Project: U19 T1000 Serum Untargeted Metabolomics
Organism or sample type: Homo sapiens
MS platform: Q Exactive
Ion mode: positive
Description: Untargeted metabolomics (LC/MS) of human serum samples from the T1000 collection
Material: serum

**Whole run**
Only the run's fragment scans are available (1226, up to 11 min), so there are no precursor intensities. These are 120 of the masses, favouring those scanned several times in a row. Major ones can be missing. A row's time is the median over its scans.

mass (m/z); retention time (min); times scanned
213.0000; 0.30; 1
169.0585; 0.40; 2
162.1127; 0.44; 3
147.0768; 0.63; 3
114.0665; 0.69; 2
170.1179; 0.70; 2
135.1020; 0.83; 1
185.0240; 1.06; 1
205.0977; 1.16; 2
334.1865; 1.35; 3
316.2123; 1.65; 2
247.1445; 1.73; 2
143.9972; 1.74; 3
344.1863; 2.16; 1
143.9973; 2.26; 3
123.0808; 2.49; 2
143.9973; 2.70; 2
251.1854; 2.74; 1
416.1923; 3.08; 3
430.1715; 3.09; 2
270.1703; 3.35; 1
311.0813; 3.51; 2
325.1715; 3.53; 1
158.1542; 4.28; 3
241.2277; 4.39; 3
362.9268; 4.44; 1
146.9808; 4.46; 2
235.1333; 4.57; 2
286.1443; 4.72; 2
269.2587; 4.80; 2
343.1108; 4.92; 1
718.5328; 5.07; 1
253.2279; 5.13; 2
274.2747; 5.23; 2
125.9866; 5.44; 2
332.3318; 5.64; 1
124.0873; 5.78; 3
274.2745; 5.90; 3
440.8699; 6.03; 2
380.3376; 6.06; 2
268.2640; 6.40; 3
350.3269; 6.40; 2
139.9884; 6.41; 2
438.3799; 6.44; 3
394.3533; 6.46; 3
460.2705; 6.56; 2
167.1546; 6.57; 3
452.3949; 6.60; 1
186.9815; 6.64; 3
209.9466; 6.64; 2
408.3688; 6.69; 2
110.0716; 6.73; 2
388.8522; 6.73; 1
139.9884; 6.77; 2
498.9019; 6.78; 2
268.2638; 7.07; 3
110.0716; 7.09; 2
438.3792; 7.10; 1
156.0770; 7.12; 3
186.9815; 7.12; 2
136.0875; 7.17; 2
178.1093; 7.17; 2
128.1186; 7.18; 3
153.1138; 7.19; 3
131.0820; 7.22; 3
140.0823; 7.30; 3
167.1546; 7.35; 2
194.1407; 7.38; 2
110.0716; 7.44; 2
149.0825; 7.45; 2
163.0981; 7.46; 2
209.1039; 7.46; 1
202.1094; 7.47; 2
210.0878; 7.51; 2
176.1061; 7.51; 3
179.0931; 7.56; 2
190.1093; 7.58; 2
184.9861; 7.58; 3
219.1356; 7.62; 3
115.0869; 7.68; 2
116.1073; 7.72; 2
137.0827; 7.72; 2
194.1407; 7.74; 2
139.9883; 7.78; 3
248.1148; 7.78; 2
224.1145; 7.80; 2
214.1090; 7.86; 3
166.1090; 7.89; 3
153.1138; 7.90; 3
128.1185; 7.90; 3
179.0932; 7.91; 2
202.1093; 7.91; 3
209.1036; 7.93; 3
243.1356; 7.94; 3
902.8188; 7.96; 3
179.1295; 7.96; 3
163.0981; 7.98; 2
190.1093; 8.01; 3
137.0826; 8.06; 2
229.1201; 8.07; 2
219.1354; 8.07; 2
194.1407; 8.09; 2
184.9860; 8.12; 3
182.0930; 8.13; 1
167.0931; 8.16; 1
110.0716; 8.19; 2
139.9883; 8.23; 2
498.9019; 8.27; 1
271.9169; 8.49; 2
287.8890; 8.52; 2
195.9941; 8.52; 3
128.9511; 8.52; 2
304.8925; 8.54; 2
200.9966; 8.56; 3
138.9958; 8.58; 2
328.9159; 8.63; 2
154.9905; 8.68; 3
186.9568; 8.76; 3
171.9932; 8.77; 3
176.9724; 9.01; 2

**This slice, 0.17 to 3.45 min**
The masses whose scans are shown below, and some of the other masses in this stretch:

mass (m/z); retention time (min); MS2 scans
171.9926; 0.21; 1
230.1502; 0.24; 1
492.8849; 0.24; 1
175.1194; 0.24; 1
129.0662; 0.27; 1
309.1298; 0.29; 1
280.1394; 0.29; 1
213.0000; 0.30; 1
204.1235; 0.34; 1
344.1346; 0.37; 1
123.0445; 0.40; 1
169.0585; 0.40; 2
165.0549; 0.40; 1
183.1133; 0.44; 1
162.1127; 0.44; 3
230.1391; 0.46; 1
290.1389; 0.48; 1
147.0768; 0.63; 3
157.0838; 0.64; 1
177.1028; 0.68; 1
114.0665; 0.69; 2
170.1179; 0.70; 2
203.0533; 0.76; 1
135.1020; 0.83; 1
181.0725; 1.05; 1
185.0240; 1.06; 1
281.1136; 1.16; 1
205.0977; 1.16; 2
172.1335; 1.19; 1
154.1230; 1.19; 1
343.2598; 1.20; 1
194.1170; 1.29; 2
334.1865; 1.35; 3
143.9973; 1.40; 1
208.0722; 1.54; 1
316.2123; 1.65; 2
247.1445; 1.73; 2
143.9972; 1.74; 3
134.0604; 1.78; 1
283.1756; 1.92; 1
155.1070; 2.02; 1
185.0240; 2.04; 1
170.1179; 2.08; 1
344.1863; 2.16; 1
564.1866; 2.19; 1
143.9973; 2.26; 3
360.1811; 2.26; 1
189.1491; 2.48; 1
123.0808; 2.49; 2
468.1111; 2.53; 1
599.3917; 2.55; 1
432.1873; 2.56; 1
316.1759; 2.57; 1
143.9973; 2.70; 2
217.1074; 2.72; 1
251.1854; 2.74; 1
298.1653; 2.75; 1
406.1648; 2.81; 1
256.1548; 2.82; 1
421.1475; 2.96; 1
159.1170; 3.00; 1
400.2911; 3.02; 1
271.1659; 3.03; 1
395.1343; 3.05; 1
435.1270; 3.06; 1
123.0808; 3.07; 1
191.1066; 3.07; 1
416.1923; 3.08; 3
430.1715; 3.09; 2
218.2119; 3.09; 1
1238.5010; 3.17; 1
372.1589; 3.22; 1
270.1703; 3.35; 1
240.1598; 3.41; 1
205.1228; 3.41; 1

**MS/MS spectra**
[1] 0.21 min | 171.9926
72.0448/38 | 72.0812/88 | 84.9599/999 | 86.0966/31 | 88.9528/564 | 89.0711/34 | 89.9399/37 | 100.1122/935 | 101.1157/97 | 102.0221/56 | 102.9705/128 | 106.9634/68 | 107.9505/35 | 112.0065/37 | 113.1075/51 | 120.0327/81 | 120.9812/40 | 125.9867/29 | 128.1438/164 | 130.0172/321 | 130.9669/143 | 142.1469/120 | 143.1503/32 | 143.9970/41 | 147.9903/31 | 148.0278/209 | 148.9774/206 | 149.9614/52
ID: Probably not a sample metabolite as such: iron adduct ion, FeC4H8N2O2+. This scan alone may not settle the call. Confidence 0.92.

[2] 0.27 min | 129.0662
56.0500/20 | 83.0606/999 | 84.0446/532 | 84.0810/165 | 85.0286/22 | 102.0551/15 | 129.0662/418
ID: Ion formula C5H9N2O2+; adduct and structure open. Confidence 1.00.
Peak formulas, by exact mass: 83.0606: C4H7N2+; 84.0446: C4H6NO+; 129.0662: C5H9N2O2+ precursor

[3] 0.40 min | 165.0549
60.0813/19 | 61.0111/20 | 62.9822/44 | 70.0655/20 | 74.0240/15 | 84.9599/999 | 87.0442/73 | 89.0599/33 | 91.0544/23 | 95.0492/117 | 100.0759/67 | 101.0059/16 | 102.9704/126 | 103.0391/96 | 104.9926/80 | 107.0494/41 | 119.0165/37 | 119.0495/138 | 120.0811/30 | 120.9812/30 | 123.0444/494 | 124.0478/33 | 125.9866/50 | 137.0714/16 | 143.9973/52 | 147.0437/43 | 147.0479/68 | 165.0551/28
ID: Ion formula C9H9O3+; adduct and structure open. Much of the strong signal is not assigned to this ion.

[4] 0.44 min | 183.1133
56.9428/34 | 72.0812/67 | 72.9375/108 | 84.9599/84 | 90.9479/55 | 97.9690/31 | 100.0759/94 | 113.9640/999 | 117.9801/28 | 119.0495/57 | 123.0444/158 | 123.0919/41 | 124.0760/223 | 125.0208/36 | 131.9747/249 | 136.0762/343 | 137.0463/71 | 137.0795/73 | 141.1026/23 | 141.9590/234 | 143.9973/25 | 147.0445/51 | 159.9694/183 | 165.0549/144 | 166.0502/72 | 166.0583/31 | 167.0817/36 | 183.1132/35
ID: Best ion formula, uncertain: C9H15N2O2+. Another ion of the same compound would help confirm this. Much of the strong signal is not assigned to this ion.

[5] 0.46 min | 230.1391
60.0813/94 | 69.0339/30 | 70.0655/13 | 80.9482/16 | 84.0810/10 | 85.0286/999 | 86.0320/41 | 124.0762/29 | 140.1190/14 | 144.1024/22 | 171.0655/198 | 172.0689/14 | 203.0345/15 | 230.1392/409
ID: [M+H]+ of CAR 4:1, C11H19NO4 (rule-based lipid annotation).
Peak formulas, by exact mass: 60.0813: C3H10N+; 85.0286: C4H5O2+; 171.0655: C8H11O4+; 230.1392: C11H20NO4+ precursor

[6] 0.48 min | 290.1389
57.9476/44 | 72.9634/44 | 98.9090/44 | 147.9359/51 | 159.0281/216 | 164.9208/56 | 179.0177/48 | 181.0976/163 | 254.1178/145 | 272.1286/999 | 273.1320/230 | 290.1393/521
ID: Best ion formula, uncertain: C16H20NO4+. Confidence 0.89.
Peak formulas, by exact mass: 254.1178: C16H16NO2+; 272.1286: C16H18NO3+; 290.1393: C16H20NO4+ precursor
Chance of each structure for C16H19NO4 [M+H]+: Dihydrolycorine, OC1CC2CCN3Cc4cc5c(cc4C(C1O)C23)OCO5 (0.20); OC1CCC2N3CCC2(c2cc4c(cc2C3)OCO4)C1O (0.07); other (0.73)

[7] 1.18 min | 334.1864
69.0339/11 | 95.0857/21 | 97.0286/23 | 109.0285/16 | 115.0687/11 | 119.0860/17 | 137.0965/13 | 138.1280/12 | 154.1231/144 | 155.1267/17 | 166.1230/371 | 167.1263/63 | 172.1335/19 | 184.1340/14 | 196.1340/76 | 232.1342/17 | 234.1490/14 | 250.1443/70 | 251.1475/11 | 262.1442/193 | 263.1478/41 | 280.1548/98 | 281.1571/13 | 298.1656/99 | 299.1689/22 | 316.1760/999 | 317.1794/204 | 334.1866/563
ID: Likely formula C15H27NO7 ([M+H]+, ion C15H28NO7+). Confidence 0.92.
Peak formulas, by exact mass: 154.1231: C9H16NO+; 166.1230: C10H16NO+; 196.1340: C11H18NO2+; 250.1443: C14H20NO3+; 262.1442: C15H20NO3+; 280.1548: C15H22NO4+; 298.1656: C15H24NO5+; 316.1760: C15H26NO6+; 334.1866: C15H28NO7+ precursor

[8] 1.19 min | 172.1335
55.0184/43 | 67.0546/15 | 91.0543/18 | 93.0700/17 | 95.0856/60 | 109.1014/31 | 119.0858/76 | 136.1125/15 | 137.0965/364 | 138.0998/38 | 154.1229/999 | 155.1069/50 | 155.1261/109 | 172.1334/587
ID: Level 2: gabapentin | C9H17NO2 | [M+H]+ | NCC1(CC(=O)O)CCCCC1.
Peak formulas, by exact mass: 55.0184: C3H3O+; 67.0546: C5H7+; 91.0543: C7H7+; 93.0700: C7H9+; 95.0856: C7H11+; 109.1014: C8H13+; 119.0858: C9H11+; 136.1125: C9H14N+; 137.0965: C9H13O+; 154.1229: C9H16NO+; 155.1069: C9H15O2+; 172.1334: C9H18NO2+ precursor

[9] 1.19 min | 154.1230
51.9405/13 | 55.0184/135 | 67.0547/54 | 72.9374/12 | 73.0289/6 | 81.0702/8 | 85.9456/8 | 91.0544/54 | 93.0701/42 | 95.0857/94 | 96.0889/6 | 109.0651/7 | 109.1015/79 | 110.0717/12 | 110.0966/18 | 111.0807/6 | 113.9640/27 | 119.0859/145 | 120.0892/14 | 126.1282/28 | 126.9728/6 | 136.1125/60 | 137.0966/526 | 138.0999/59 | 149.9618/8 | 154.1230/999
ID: Comes out with scan 8, and together they fit one molecule, C9H17NO2, as [M+H]+ there and [M+H-H2O]+ here. That would make the ion C9H16NO+.
Peak formulas, by exact mass: 55.0184: C3H3O+; 67.0547: C5H7+; 91.0544: C7H7+; 93.0701: C7H9+; 95.0857: C7H11+; 109.1015: C8H13+; 119.0859: C9H11+; 126.1282: C8H16N+; 136.1125: C9H14N+; 137.0966: C9H13O+; 154.1230: C9H16NO+ precursor

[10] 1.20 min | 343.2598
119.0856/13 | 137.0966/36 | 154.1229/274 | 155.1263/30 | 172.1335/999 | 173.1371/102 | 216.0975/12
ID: Appears at about the same time as scan 8, and together they fit one molecule, C9H17NO2, as [M+H]+ there and [2M+H]+ here. The ion is then C18H35N2O4+.
Peak formulas, by exact mass: 154.1229: C9H16NO+; 172.1335: C9H18NO2+

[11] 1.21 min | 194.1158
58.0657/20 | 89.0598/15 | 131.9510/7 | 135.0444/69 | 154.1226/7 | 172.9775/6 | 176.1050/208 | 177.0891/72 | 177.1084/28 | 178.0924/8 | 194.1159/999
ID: [M+Na]+ of C9H17NO2: gabapentin, NCC1(CC(=O)O)CCCCC1. Confidence 0.95. Class: Carboxylic acids and derivatives.
Peak formulas, by exact mass: 58.0657: C3H8N+; 176.1050: C9H15NNaO+; 177.0891: C9H14NaO2+; 194.1159: C9H17NNaO2+ precursor
Chance of each structure for C9H17NO2 [M+Na]+: gabapentin, NCC1(CC(=O)O)CCCCC1 (0.95); other (0.05)

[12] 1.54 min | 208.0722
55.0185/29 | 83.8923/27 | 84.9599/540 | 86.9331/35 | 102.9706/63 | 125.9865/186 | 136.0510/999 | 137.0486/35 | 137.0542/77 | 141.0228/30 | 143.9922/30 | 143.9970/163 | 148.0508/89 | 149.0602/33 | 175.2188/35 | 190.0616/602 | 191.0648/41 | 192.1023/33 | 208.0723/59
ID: Likely formula C9H9N3O3 ([M+H]+, ion C9H10N3O3+). Confidence 0.98.
Peak formulas, by exact mass: 136.0510: C6H6N3O+; 148.0508: C7H6N3O+; 190.0616: C9H8N3O2+; 208.0723: C9H10N3O3+ precursor
Chance of each structure for C9H9N3O3 [M+H]+: triazolopropionic acid, O=C(O)CCn1nc2ccccn2c1=O (0.45); other (0.55)

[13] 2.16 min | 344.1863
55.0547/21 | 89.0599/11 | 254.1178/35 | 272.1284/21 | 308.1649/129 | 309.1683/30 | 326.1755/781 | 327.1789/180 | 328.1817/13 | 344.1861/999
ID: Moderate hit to 6beta-Naltrexol, Oc1ccc2c3c1OC1C(O)CCC4(O)C(C2)N(CC2CC2)CCC314; C20H25NO4 as [M+H]+. The formula is firmer than the structure.
Peak formulas, by exact mass: 55.0547: C4H7+; 254.1178: C16H16NO2+; 272.1284: C16H18NO3+; 308.1649: C20H22NO2+; 326.1755: C20H24NO3+; 344.1861: C20H26NO4+ precursor

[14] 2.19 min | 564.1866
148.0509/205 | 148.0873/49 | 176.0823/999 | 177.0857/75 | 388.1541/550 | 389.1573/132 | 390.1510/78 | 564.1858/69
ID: Likely formula C25H30ClN5O8 ([M+H]+, ion C25H31ClN5O8+). Confidence 0.98. Class: Diazinanes.
Peak formulas, by exact mass: 148.0509: C7H6N3O+; 148.0873: C8H10N3+; 176.0823: C9H10N3O+; 388.1541: C19H23ClN5O2+; 564.1858: C25H31ClN5O8+ precursor
Chance of each structure for C25H30ClN5O8 [M+H]+: O=C(O)C1OC(Oc2ccc(N3CCN(CCCn4nc5ccccn5c4=O)CC3)cc2Cl)C(O)C(O)C1O (in silico) (0.21); other (0.79)

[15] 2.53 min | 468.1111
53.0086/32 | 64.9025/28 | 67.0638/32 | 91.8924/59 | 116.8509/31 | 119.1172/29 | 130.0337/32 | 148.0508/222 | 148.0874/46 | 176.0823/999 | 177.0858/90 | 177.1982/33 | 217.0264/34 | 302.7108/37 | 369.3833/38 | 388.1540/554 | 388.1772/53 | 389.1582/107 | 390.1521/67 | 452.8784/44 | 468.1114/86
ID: Likely formula C19H22ClN5O5S ([M+H]+, ion C19H23ClN5O5S+). Confidence 0.96. Class: Diazinanes.
Peak formulas, by exact mass: 148.0508: C7H6N3O+; 148.0874: C8H10N3+; 176.0823: C9H10N3O+; 388.1540: C19H23ClN5O2+; 468.1114: C19H23ClN5O5S+ precursor
Chance of each structure for C19H22ClN5O5S [M+H]+: O=c1n(CCCN2CCN(c3ccc(OS(=O)(=O)O)c(Cl)c3)CC2)nc2ccccn12 (in silico) (0.14); O=c1n(CCCN2CCN(c3ccc(Cl)c(OS(=O)(=O)O)c3)CC2)nc2ccccn12 (in silico) (0.08); other (0.78)

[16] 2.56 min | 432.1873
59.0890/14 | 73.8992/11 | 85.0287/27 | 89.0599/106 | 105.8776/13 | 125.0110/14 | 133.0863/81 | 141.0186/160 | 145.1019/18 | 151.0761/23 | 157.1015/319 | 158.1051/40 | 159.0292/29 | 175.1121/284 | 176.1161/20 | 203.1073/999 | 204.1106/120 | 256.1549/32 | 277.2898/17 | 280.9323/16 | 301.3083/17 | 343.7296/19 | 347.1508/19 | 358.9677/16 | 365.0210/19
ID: Likely formula C19H26O10 ([M+NH4]+, ion C19H30NO10+). Confidence 0.98.
Peak formulas, by exact mass: 89.0599: C4H9O2+; 133.0863: C6H13O3+; 141.0186: C6H5O4+; 157.1015: C12H13+; 175.1121: C12H15O+; 203.1073: C13H15O2+

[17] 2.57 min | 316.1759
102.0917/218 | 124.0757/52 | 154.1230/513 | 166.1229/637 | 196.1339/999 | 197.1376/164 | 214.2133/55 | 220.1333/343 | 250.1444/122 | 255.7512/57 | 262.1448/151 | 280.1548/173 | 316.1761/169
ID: Ion formula C15H26NO6+; adduct and structure open. Confidence 0.95.
Peak formulas, by exact mass: 102.0917: C5H12NO+; 124.0757: C7H10NO+; 154.1230: C9H16NO+; 166.1229: C10H16NO+; 196.1339: C11H18NO2+; 220.1333: C13H18NO2+; 250.1444: C14H20NO3+; 262.1448: C15H20NO3+; 280.1548: C15H22NO4+; 316.1761: C15H26NO6+ precursor

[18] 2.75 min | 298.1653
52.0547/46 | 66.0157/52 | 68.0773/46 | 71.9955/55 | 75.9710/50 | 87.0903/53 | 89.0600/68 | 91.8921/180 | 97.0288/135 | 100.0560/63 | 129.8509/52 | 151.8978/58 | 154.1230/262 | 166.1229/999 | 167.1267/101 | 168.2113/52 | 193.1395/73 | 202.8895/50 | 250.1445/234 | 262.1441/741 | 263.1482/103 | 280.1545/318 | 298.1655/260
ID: Ion formula C15H24NO5+; adduct and structure open. Confidence 0.95.
Peak formulas, by exact mass: 89.0600: C4H9O2+; 97.0288: C5H5O2+; 154.1230: C9H16NO+; 166.1229: C10H16NO+; 250.1445: C14H20NO3+; 262.1441: C15H20NO3+; 280.1545: C15H22NO4+; 298.1655: C15H24NO5+ precursor

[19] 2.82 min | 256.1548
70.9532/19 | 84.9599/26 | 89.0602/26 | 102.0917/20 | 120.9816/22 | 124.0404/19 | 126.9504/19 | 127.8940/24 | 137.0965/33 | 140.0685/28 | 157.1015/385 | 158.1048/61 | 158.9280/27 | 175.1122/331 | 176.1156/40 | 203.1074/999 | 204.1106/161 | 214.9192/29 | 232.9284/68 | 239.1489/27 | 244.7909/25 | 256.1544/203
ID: Likely formula C13H18O4 ([M+NH4]+, ion C13H22NO4+). Confidence 0.96.
Peak formulas, by exact mass: 157.1015: C12H13+; 175.1122: C12H15O+; 203.1074: C13H15O2+; 256.1544: C13H22NO4+ precursor

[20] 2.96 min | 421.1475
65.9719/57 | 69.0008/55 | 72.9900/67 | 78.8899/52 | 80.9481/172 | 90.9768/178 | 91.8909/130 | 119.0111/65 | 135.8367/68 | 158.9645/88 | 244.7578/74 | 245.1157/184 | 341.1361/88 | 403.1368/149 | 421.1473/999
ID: Best ion formula, uncertain: C19H26NaO9+.

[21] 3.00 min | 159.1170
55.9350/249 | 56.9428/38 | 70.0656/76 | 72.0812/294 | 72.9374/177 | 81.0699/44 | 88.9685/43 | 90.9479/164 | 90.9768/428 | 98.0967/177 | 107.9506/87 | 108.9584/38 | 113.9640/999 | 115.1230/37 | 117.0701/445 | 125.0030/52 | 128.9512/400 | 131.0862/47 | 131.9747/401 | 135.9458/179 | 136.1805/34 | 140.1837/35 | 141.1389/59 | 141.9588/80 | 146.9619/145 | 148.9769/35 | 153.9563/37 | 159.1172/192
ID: Best ion formula, uncertain: C12H15+. Possibly formed in the source. Much of the strong signal is not assigned to this ion.

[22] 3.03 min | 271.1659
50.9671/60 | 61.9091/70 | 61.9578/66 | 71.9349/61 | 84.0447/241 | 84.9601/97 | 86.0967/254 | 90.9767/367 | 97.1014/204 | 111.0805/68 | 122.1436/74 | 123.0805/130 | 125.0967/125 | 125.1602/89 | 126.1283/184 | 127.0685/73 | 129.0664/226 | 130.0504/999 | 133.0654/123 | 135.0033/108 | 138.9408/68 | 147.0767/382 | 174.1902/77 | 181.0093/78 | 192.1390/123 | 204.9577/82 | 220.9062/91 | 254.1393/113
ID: Likely formula C13H22N2O4 ([M+H]+, ion C13H23N2O4+). Confidence 0.92.
Peak formulas, by exact mass: 84.0447: C4H6NO+; 86.0967: C5H12N+; 97.1014: C7H13+; 111.0805: C7H11O+; 123.0805: C8H11O+; 125.0967: C8H13O+; 126.1283: C8H16N+; 129.0664: C5H9N2O2+; 130.0504: C5H8NO3+; 133.0654: C9H9O+; 147.0767: C5H11N2O3+; 192.1390: C12H18NO+; 254.1393: C13H20NO4+

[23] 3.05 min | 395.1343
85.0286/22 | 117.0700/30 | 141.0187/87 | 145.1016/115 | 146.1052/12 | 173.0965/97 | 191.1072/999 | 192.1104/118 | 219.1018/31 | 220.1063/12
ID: Ion formula C19H23O9+; adduct and structure open. Confidence 0.92.
Peak formulas, by exact mass: 141.0187: C6H5O4+; 145.1016: C11H13+; 173.0965: C12H13O+; 191.1072: C12H15O2+
Chance of each structure for C19H24O10 [M+H-H2O]+: CC(Cc1ccc(C(C)C(=O)OC2OC(C(=O)O)C(O)C(O)C2O)cc1)C(=O)O (0.30); other (0.70)

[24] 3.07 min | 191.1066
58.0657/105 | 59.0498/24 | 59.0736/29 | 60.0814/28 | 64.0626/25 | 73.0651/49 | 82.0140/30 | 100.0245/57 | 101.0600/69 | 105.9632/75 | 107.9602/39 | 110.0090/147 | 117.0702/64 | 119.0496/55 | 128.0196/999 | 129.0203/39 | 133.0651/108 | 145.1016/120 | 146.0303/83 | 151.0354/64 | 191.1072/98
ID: Ion formula C12H15O2+; adduct and structure open. This scan alone may not settle the call. Much of the strong signal is not assigned to this ion.

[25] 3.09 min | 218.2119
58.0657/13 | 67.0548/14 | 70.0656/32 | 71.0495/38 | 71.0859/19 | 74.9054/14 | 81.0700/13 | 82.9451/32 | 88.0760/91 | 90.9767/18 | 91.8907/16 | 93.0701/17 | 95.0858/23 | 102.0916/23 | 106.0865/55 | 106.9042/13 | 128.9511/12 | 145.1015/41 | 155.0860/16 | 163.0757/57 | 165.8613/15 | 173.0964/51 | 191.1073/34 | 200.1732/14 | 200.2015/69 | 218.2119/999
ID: Ion formula C12H28NO2+; adduct and structure open. Confidence 0.99.
Peak formulas, by exact mass: 67.0548: C5H7+; 71.0495: C4H7O+; 71.0859: C5H11+; 81.0700: C6H9+; 93.0701: C7H9+; 95.0858: C7H11+; 200.2015: C12H26NO+; 218.2119: C12H28NO2+ precursor

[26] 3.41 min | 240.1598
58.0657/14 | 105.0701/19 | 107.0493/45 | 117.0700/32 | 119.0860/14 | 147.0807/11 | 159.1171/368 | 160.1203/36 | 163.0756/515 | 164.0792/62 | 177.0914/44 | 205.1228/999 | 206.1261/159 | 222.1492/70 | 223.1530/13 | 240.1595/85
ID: [M+NH4]+ of C13H18O3, probably 2-Hydroxyibuprofen, CC(C(=O)O)c1ccc(CC(C)(C)O)cc1. Confidence 0.82.
Peak formulas, by exact mass: 107.0493: C7H7O+; 159.1171: C12H15+; 163.0756: C10H11O2+ (piece *Cc1ccc(C(C)C(=O)O)cc1); 177.0914: C11H13O2+; 205.1228: C13H17O2+; 222.1492: C13H20NO2+; 240.1595: C13H22NO3+ precursor
Chance of each structure for C13H18O3 [M+NH4]+: 2-Hydroxyibuprofen, CC(C(=O)O)c1ccc(CC(C)(C)O)cc1 (0.82); other (0.18)

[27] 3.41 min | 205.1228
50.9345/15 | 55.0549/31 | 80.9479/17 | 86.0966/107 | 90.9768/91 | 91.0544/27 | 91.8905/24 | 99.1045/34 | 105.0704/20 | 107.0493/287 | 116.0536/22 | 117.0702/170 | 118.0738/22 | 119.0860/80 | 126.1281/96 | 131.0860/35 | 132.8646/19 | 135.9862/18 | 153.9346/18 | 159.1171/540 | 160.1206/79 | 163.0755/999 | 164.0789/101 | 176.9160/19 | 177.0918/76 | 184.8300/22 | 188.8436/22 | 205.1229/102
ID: Elutes with scan 26, and together they fit one molecule, C13H18O3, as [M+NH4]+ there and [M+H-H2O]+ here. Without that clue: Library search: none. No confident formula. Losses from the precursor: C3H6 to 163.0755, CH2O2 to 159.1171. Low-mass fragments fit 159.1171 C12H15+, 126.1281 C8H16N+, 119.0860 C9H11+, 117.0702 C9H9+, 107.0493 C7H7O+, 86.0966 C5H12N+.

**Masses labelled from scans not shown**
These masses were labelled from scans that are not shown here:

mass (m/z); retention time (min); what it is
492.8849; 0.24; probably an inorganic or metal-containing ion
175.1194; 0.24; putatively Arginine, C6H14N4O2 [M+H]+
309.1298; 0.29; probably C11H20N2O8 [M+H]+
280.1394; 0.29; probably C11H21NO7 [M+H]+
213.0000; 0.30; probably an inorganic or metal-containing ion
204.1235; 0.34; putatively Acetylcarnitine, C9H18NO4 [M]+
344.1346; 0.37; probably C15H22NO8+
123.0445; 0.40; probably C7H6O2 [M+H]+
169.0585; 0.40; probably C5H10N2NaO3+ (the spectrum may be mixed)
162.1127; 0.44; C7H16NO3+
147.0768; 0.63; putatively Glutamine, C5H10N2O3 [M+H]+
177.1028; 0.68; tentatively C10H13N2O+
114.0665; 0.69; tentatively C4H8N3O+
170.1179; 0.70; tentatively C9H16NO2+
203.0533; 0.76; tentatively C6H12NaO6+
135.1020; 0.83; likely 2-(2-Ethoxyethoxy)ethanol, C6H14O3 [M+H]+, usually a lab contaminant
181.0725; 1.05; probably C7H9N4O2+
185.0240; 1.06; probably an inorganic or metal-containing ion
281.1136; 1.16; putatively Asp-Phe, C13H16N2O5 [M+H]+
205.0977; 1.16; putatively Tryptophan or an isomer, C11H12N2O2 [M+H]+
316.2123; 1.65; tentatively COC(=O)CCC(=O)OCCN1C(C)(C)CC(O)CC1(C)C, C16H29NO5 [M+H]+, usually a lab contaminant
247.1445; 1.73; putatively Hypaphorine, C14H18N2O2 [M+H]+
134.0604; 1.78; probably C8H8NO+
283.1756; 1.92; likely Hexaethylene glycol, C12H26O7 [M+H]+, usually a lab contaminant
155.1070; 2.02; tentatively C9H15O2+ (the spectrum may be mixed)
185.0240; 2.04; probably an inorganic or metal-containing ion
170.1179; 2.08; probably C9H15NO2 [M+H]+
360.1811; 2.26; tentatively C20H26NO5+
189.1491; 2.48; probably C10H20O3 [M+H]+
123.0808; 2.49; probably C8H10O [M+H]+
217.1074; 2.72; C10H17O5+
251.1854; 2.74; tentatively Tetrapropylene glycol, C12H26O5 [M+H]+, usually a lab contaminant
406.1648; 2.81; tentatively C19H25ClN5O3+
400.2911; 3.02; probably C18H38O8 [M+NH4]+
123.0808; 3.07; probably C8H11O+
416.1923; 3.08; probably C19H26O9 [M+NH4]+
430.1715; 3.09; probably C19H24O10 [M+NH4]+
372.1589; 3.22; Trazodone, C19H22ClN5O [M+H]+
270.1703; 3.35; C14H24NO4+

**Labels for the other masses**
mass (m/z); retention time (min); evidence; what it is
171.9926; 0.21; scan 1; probably an iron adduct ion
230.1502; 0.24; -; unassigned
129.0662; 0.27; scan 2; C5H9N2O2+
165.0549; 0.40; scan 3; probably C9H9O3+ (the spectrum may be mixed)
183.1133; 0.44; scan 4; tentatively C9H15N2O2+ (the spectrum may be mixed)
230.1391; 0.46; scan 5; CAR 4:1, C11H19NO4 [M+H]+
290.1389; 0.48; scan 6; tentatively C16H20NO4+
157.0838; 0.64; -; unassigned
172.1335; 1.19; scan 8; putatively gabapentin, C9H17NO2 [M+H]+
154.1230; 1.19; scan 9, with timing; probably [M+H-H2O]+ of the molecule that gives 172.1335 (putatively gabapentin)
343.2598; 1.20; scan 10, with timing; probably [2M+H]+ of the molecule that gives 172.1335 (putatively gabapentin)
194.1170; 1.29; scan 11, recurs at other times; gabapentin, C9H17NO2 [M+Na]+ (perhaps background, or a peak's tail)
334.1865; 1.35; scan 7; probably C15H27NO7 [M+H]+
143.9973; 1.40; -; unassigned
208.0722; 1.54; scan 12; probably C9H9N3O3 [M+H]+
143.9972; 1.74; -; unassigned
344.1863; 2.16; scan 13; tentatively 6beta-Naltrexol or an isomer, C20H25NO4 [M+H]+
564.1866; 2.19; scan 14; probably C25H30ClN5O8 [M+H]+
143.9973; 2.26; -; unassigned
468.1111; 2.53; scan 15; probably C19H22ClN5O5S [M+H]+
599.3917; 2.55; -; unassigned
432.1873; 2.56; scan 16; probably C19H26O10 [M+NH4]+
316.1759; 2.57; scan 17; C15H26NO6+
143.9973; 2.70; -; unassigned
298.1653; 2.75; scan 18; C15H24NO5+
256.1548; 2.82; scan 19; probably C13H18O4 [M+NH4]+
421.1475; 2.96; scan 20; tentatively C19H26NaO9+
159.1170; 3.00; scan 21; tentatively C12H15+ (the spectrum may be mixed)
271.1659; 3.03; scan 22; probably C13H22N2O4 [M+H]+
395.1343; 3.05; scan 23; C19H23O9+
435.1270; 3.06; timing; probably [M+Na]+ of the molecule that gives 430.1715 (C19H24O10)
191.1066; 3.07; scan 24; probably C12H15O2+ (the spectrum may be mixed)
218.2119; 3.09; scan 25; C12H28NO2+
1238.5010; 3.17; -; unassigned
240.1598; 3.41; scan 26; likely 2-Hydroxyibuprofen, C13H18O3 [M+NH4]+
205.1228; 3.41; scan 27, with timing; probably [M+H-H2O]+ of the molecule that gives 240.1598 (likely 2-Hydroxyibuprofen)

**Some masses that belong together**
- At 1.19 min, 3 masses probably come from one molecule, putatively gabapentin (C9H17NO2): 172.1335 [M+H]+, 154.1230 [M+H-H2O]+ and 343.2598 [2M+H]+.
- At 3.09 min, 2 masses probably come from one molecule, C19H24O10: 430.1715 [M+NH4]+ and 435.1270 [M+Na]+.
- At 3.41 min, 2 masses probably come from one molecule, likely 2-Hydroxyibuprofen (C13H18O3): 240.1598 [M+NH4]+ and 205.1228 [M+H-H2O]+.